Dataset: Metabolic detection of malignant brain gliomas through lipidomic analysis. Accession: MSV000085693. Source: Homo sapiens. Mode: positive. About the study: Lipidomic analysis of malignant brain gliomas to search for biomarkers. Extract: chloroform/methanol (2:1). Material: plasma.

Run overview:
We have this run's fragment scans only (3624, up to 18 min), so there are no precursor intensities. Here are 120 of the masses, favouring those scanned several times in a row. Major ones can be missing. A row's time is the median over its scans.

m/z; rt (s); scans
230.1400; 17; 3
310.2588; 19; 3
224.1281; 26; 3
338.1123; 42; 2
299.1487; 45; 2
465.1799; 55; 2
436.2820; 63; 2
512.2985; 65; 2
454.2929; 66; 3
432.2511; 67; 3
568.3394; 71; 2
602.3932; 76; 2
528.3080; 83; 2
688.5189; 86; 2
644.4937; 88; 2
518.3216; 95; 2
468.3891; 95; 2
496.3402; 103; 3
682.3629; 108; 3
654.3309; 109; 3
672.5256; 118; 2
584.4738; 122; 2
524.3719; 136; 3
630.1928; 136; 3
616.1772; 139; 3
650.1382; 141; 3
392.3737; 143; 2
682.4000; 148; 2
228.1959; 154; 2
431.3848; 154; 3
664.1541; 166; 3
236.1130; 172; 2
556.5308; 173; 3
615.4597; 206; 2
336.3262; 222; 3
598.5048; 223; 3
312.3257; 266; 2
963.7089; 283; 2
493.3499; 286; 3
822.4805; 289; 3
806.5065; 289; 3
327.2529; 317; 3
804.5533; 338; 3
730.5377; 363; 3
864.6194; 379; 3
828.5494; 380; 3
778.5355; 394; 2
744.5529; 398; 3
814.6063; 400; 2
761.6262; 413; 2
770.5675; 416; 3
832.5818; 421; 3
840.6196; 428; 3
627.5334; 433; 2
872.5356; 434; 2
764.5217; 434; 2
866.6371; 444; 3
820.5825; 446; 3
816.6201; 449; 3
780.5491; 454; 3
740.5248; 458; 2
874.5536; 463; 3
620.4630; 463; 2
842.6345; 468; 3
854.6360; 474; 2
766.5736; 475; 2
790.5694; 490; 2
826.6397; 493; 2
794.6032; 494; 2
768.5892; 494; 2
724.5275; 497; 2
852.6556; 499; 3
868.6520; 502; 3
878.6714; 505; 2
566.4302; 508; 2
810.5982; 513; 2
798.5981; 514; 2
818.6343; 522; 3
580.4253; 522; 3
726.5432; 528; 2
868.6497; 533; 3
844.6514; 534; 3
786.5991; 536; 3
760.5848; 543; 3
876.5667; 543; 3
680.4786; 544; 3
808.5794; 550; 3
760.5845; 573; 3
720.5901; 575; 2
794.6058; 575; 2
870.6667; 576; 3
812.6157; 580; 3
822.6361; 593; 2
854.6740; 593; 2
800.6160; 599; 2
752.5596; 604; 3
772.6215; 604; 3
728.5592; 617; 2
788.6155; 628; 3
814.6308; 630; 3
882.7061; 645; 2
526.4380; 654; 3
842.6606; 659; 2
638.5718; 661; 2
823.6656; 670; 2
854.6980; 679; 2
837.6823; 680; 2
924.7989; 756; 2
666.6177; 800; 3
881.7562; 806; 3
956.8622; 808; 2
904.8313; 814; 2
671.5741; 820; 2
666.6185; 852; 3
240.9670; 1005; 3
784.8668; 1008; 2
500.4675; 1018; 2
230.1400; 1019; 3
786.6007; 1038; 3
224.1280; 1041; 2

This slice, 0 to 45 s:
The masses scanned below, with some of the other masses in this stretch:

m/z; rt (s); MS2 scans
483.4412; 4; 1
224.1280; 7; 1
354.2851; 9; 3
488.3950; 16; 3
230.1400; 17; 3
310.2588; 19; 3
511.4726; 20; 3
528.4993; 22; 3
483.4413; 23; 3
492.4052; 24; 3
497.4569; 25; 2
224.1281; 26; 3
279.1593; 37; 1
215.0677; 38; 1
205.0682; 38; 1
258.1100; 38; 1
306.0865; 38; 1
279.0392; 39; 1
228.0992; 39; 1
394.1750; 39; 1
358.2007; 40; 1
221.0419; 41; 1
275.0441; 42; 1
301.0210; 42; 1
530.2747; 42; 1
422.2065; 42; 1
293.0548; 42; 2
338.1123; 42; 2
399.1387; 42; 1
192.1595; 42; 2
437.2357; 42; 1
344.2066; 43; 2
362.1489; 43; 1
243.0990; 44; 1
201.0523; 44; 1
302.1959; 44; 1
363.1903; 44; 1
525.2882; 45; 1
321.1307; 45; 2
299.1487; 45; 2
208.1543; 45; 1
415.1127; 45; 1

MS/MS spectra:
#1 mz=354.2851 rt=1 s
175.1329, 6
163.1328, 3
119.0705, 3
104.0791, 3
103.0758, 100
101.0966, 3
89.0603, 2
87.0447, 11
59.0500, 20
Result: C17H40NO6+; most likely C17H36O6 as [M+NH4]+. No structure assigned. Likely class: Organooxygen compounds.
Assigned peaks:
- m/z 175.1329 C9H19O3+
- m/z 103.0758 C5H11O2+
- m/z 87.0447 C4H7O2+
- m/z 59.0500 C3H7O+
Candidates for C17H36O6 [M+NH4]+, with the chance of each:
- CCCCOCCOCCOCOCCOCCOCCCC (42%)
- other (58%)

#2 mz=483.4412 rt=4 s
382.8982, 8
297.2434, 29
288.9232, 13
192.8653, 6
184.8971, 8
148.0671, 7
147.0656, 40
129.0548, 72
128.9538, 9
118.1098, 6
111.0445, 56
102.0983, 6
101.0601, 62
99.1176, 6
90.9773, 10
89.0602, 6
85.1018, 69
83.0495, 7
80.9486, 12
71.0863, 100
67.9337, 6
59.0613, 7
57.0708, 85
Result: C30H59O4+; most likely C30H58O4 as [M+H]+. No structure assigned. Likely class: Fatty Acyls.
Assigned peaks:
- m/z 297.2434 C18H33O3+
- m/z 147.0656 C6H11O4+
- m/z 129.0548 C6H9O3+
- m/z 111.0445 C6H7O2+
- m/z 101.0601 C5H9O2+
- m/z 99.1176 C7H15+
- m/z 85.1018 C6H13+
- m/z 83.0495 C5H7O+
- m/z 71.0863 C5H11+
- m/z 57.0708 C4H9+
Candidates for C30H58O4 [M+H]+, with the chance of each:
- bis(10-methylundecyl) hexanedioate, CC(C)CCCCCCCCCOC(=O)CCCCC(=O)OCCCCCCCCCC(C)C (24%)
- didodecyl hexanedioate, CCCCCCCCCCCCOC(=O)CCCCC(=O)OCCCCCCCCCCCC (9%)
- bis(2-ethyldecyl) hexanedioate, CCCCCCCCC(CC)COC(=O)CCCCC(=O)OCC(CC)CCCCCCCC (5%)
- bis(2-butyloctyl) hexanedioate, CCCCCCC(CCCC)COC(=O)CCCCC(=O)OCC(CCCC)CCCCCC (4%)
- other (58%)

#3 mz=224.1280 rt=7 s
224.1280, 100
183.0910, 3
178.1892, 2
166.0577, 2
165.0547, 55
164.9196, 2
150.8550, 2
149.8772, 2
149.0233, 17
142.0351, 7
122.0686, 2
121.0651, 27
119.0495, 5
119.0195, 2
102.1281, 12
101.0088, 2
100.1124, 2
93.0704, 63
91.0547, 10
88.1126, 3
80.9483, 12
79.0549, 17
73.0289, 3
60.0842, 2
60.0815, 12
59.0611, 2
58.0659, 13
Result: Composition C12H18NO3+; not identified further.
Assigned peaks:
- m/z 224.1280 precursor
- m/z 165.0547 C9H9O3+ (C3H9N lost)
- m/z 121.0651 C8H9O+
- m/z 119.0495 C8H7O+
- m/z 93.0704 C7H9+
- m/z 91.0547 C7H7+
- m/z 88.1126 C5H14N+
- m/z 79.0549 C6H7+
- m/z 73.0289 C3H5O2+
- m/z 60.0815 C3H10N+
- m/z 58.0659 C3H8N+

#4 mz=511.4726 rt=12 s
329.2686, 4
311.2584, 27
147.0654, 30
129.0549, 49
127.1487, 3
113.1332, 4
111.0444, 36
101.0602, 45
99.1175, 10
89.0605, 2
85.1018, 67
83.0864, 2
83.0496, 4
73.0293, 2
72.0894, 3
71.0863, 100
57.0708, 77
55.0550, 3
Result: Composition C32H63O4+; not identified further. Likely class: Fatty Acyls.
Assigned peaks:
- m/z 329.2686 C19H37O4+
- m/z 311.2584 C19H35O3+
- m/z 147.0654 C6H11O4+
- m/z 129.0549 C6H9O3+
- m/z 111.0444 C6H7O2+
- m/z 101.0602 C5H9O2+
- m/z 99.1175 C7H15+
- m/z 85.1018 C6H13+
- m/z 71.0863 C5H11+
- m/z 57.0708 C4H9+

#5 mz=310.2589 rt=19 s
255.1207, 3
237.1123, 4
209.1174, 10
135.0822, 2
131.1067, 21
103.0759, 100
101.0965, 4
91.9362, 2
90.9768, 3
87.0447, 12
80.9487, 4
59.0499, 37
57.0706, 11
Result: C15H36NO5+; most likely C15H32O5 as [M+NH4]+. No structure assigned. Likely class: Organooxygen compounds.
Assigned peaks:
- m/z 131.1067 C7H15O2+
- m/z 103.0759 C5H11O2+
- m/z 87.0447 C4H7O2+
- m/z 59.0499 C3H7O+
- m/z 57.0706 C4H9+
Candidates for C15H32O5 [M+NH4]+, with the chance of each:
- CCCCOCCOCCOCOCCOCCCC (in silico) (19%)
- other (81%)

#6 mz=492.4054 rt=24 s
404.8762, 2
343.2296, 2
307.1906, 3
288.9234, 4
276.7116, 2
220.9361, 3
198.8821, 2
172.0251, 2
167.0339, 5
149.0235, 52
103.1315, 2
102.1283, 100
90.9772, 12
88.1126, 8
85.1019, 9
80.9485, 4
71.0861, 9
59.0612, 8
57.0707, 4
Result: Composition C30H54NO4+; not identified further. Likely class: Benzene and substituted derivatives.
Assigned peaks:
- m/z 167.0339 C8H7O4+
- m/z 149.0235 C8H5O3+
- m/z 85.1019 C6H13+
- m/z 71.0861 C5H11+
- m/z 57.0707 C4H9+

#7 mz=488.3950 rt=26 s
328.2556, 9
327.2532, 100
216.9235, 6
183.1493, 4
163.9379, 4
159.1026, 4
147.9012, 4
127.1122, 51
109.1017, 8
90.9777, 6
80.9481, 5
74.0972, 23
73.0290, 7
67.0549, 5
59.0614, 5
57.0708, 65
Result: Composition C27H54NO6+; not identified further. Likely class: Glycerolipids.
Assigned peaks:
- m/z 327.2532 C19H35O4+
- m/z 159.1026 C8H15O3+
- m/z 127.1122 C8H15O+
- m/z 109.1017 C8H13+
- m/z 73.0290 C3H5O2+
- m/z 67.0549 C5H7+
- m/z 57.0708 C4H9+

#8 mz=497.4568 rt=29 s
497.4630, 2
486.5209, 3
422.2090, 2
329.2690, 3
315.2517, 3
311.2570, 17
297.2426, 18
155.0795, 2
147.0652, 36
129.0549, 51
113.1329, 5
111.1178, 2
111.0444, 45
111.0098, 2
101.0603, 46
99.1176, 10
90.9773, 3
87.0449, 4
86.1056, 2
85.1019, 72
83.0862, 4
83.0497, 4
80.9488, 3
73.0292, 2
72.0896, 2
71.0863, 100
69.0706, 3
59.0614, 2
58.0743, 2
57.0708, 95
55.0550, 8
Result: Composition C31H61O4+; not identified further. Likely class: Fatty Acyls.
Assigned peaks:
- m/z 497.4630 precursor
- m/z 297.2426 C18H33O3+
- m/z 147.0652 C6H11O4+
- m/z 129.0549 C6H9O3+
- m/z 113.1329 C8H17+
- m/z 111.0444 C6H7O2+
- m/z 101.0603 C5H9O2+
- m/z 99.1176 C7H15+
- m/z 85.1019 C6H13+
- m/z 71.0863 C5H11+
- m/z 57.0708 C4H9+
- m/z 55.0550 C4H7+

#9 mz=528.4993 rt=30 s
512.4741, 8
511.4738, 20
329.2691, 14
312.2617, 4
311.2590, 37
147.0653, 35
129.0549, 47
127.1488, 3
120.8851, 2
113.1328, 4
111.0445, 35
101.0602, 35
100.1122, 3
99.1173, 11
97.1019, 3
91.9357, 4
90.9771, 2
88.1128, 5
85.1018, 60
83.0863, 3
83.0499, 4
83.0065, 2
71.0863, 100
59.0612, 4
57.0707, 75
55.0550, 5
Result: C32H66NO4+; most likely C32H62O4 as [M+NH4]+. No structure assigned. Likely class: Fatty Acyls.
Assigned peaks:
- m/z 511.4738 C32H63O4+ (NH3 lost)
- m/z 329.2691 C19H37O4+
- m/z 147.0653 C6H11O4+
- m/z 129.0549 C6H9O3+
- m/z 111.0445 C6H7O2+
- m/z 101.0602 C5H9O2+
- m/z 99.1173 C7H15+
- m/z 85.1018 C6H13+
- m/z 71.0863 C5H11+
- m/z 57.0707 C4H9+
- m/z 55.0550 C4H7+
Candidates for C32H62O4 [M+NH4]+, with the chance of each:
- bis(11-methyldodecyl) hexanedioate, CC(C)CCCCCCCCCCOC(=O)CCCCC(=O)OCCCCCCCCCCC(C)C (23%)
- ditridecyl hexanedioate, CCCCCCCCCCCCCOC(=O)CCCCC(=O)OCCCCCCCCCCCCC (6%)
- bis(3-butylnonyl) hexanedioate, CCCCCCC(CCCC)CCOC(=O)CCCCC(=O)OCCC(CCCC)CCCCCC (5%)
- other (66%)

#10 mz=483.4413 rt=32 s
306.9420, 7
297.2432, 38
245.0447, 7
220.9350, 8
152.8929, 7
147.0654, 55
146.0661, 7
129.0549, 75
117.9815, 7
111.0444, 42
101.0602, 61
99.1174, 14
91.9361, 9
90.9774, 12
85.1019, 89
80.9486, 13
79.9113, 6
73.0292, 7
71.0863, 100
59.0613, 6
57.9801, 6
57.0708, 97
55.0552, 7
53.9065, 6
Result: C30H59O4+; most likely C30H58O4 as [M+H]+. No structure assigned. Likely class: Fatty Acyls.
Assigned peaks:
- m/z 297.2432 C18H33O3+
- m/z 147.0654 C6H11O4+
- m/z 129.0549 C6H9O3+
- m/z 111.0444 C6H7O2+
- m/z 101.0602 C5H9O2+
- m/z 99.1174 C7H15+
- m/z 85.1019 C6H13+
- m/z 73.0292 C3H5O2+
- m/z 71.0863 C5H11+
- m/z 57.0708 C4H9+
- m/z 55.0552 C4H7+
Candidates for C30H58O4 [M+H]+, with the chance of each:
- bis(10-methylundecyl) hexanedioate, CC(C)CCCCCCCCCOC(=O)CCCCC(=O)OCCCCCCCCCC(C)C (24%)
- didodecyl hexanedioate, CCCCCCCCCCCCOC(=O)CCCCC(=O)OCCCCCCCCCCCC (9%)
- bis(2-ethyldecyl) hexanedioate, CCCCCCCCC(CC)COC(=O)CCCCC(=O)OCC(CC)CCCCCCCC (5%)
- bis(2-butyloctyl) hexanedioate, CCCCCCC(CCCC)COC(=O)CCCCC(=O)OCC(CCCC)CCCCCC (4%)
- other (58%)

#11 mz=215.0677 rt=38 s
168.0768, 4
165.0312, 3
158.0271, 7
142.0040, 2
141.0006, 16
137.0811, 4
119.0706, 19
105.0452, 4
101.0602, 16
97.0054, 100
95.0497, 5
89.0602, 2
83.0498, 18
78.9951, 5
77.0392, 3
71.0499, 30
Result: C6H16O6P+; most likely C6H15O6P as [M+H]+. No structure assigned. Likely class: Organic phosphonic acids and derivatives.
Assigned peaks:
- m/z 119.0706 C5H11O3+ (CH5O3P lost)
- m/z 101.0602 C5H9O2+
- m/z 97.0054 CH6O3P+
- m/z 95.0497 C6H7O+
- m/z 83.0498 C5H7O+
- m/z 71.0499 C4H7O+
Candidates for C6H15O6P [M+H]+, with the chance of each:
- CP(=O)(O)OCC(CO)(CO)CO (in silico) (19%)
- CC(O)(CO)C(O)COP(C)(=O)O (3%)
- other (78%)

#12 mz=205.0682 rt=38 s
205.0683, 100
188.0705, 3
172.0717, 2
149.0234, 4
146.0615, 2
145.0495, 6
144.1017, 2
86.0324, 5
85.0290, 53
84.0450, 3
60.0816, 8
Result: Mannitol, OCC(O)C(O)C(O)C(O)CO or a close isomer (C6H14O6, [M+Na]+). Likely class: Organooxygen compounds.
Assigned peaks:
- m/z 205.0683 precursor
- m/z 145.0495 C6H9O4+
- m/z 85.0290 C4H5O2+

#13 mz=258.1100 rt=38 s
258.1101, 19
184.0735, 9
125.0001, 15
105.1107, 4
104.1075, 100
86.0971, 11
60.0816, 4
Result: C8H21NO6P, seen as [M]+. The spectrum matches Glycero-3-phosphocholine, C[N+](C)(C)CCOP(=O)(O)OCC(O)CO (MSI level 2). Class: Glycerophospholipids.
Assigned peaks:
- m/z 258.1101 precursor
- m/z 184.0735 C5H15NO4P+ (C3H6O2 lost)
- m/z 125.0001 C2H6O4P+
- m/z 104.1075 C5H14NO+
- m/z 86.0971 C5H12N+
- m/z 60.0816 C3H10N+

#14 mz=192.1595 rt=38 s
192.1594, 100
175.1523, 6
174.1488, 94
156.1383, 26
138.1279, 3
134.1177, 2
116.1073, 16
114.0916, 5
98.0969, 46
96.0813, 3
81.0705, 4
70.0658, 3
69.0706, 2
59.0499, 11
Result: Triisopropanolamine, C9H21NO3, [M+H]+, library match (level 2). SMILES CC(O)CN(CC(C)O)CC(C)O A positional isomer or stereoisomer could give the same spectrum.
Assigned peaks:
- m/z 192.1594 precursor
- m/z 174.1488 C9H20NO2+ (H2O lost)
- m/z 156.1383 C9H18NO+ (2 H2O lost)
- m/z 138.1279 C9H16N+ (3 H2O lost)
- m/z 116.1073 C6H14NO+ (C3H8O2 lost)
- m/z 114.0916 C6H12NO+
- m/z 98.0969 C6H12N+
- m/z 96.0813 C6H10N+
- m/z 81.0705 C6H9+
- m/z 59.0499 C3H7O+

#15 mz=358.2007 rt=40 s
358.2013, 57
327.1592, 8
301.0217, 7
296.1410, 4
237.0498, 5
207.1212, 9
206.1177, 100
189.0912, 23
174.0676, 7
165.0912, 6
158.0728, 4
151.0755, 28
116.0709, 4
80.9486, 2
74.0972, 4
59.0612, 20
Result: [M+H]+ of C21H27NO4. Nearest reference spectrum Laudanosine, COc1ccc(CC2c3cc(OC)c(OC)cc3CCN2C)cc1OC; the fit is partial, so an isomer is as likely. Class: Organoheterocyclic compounds / Isoquinolines and derivatives.
Assigned peaks:
- m/z 358.2013 precursor
- m/z 327.1592 C20H23O4+ (CH5N lost)
- m/z 206.1177 C12H16NO2+
- m/z 189.0912 C12H13O2+
- m/z 165.0912 C10H13O2+
- m/z 151.0755 C9H11O2+

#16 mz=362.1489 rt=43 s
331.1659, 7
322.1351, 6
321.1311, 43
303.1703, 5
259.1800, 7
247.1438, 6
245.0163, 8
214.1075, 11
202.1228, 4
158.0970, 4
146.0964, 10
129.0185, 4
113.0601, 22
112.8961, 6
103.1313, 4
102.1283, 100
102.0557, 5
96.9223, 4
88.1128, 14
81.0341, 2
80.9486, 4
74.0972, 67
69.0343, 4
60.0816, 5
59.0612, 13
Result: By mass alone: 146.0964 C10H12N+, 102.1283 C6H16N+, 102.0557 C4H8NO2+, 88.1128 C5H14N+, 74.0972 C4H12N+, 59.0612 C2H7N2+. Formula: undetermined. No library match.

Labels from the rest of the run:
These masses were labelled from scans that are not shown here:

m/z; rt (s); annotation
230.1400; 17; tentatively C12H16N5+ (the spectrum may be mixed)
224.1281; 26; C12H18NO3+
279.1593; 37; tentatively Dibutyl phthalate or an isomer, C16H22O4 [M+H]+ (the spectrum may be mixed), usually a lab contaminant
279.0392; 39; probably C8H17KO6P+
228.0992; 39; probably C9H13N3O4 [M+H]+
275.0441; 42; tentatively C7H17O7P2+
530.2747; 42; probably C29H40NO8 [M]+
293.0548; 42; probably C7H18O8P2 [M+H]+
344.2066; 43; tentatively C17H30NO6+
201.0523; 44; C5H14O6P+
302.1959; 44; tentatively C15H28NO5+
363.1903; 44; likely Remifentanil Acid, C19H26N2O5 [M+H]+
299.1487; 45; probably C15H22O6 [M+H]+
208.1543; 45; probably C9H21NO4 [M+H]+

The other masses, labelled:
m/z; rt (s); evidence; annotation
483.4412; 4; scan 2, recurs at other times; probably C30H58O4 [M+H]+ (perhaps background, or a peak's tail)
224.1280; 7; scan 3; C12H18NO3+
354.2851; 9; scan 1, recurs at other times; probably C17H36O6 [M+NH4]+ (perhaps background, or a peak's tail)
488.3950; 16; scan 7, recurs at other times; C27H54NO6+ (perhaps background, or a peak's tail)
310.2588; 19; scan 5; probably C15H32O5 [M+NH4]+
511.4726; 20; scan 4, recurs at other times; C32H63O4+ (perhaps background, or a peak's tail)
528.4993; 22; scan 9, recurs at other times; probably C32H62O4 [M+NH4]+ (perhaps background, or a peak's tail)
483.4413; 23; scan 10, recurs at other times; probably C30H58O4 [M+H]+ (perhaps background, or a peak's tail)
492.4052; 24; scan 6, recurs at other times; C30H54NO4+ (perhaps background, or a peak's tail)
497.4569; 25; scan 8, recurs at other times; C31H61O4+ (perhaps background, or a peak's tail)
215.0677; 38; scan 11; probably C6H15O6P [M+H]+
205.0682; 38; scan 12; Mannitol or an isomer, C6H14O6 [M+Na]+
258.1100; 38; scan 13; putatively Glycero-3-phosphocholine, C8H21NO6P [M]+
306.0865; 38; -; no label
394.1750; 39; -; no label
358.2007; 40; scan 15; tentatively Laudanosine or an isomer, C21H27NO4 [M+H]+
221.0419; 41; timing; probably [M+K]+ of the molecule that gives 205.0682 (Mannitol or an isomer)
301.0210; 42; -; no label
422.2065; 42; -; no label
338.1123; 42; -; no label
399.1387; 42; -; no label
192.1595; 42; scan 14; putatively Triisopropanolamine, C9H21NO3 [M+H]+, usually a lab contaminant
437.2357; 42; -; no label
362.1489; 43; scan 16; no label
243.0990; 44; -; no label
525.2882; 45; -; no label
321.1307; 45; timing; probably [M+Na]+ of the molecule that gives 299.1487 (C15H22O6)
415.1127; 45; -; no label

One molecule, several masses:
- At 38 s, 2 masses probably come from one molecule, Mannitol or an isomer (C6H14O6): 205.0682 [M+Na]+ and 221.0419 [M+K]+.
- At 45 s, 2 masses probably come from one molecule, C15H22O6: 299.1487 [M+H]+ and 321.1307 [M+Na]+.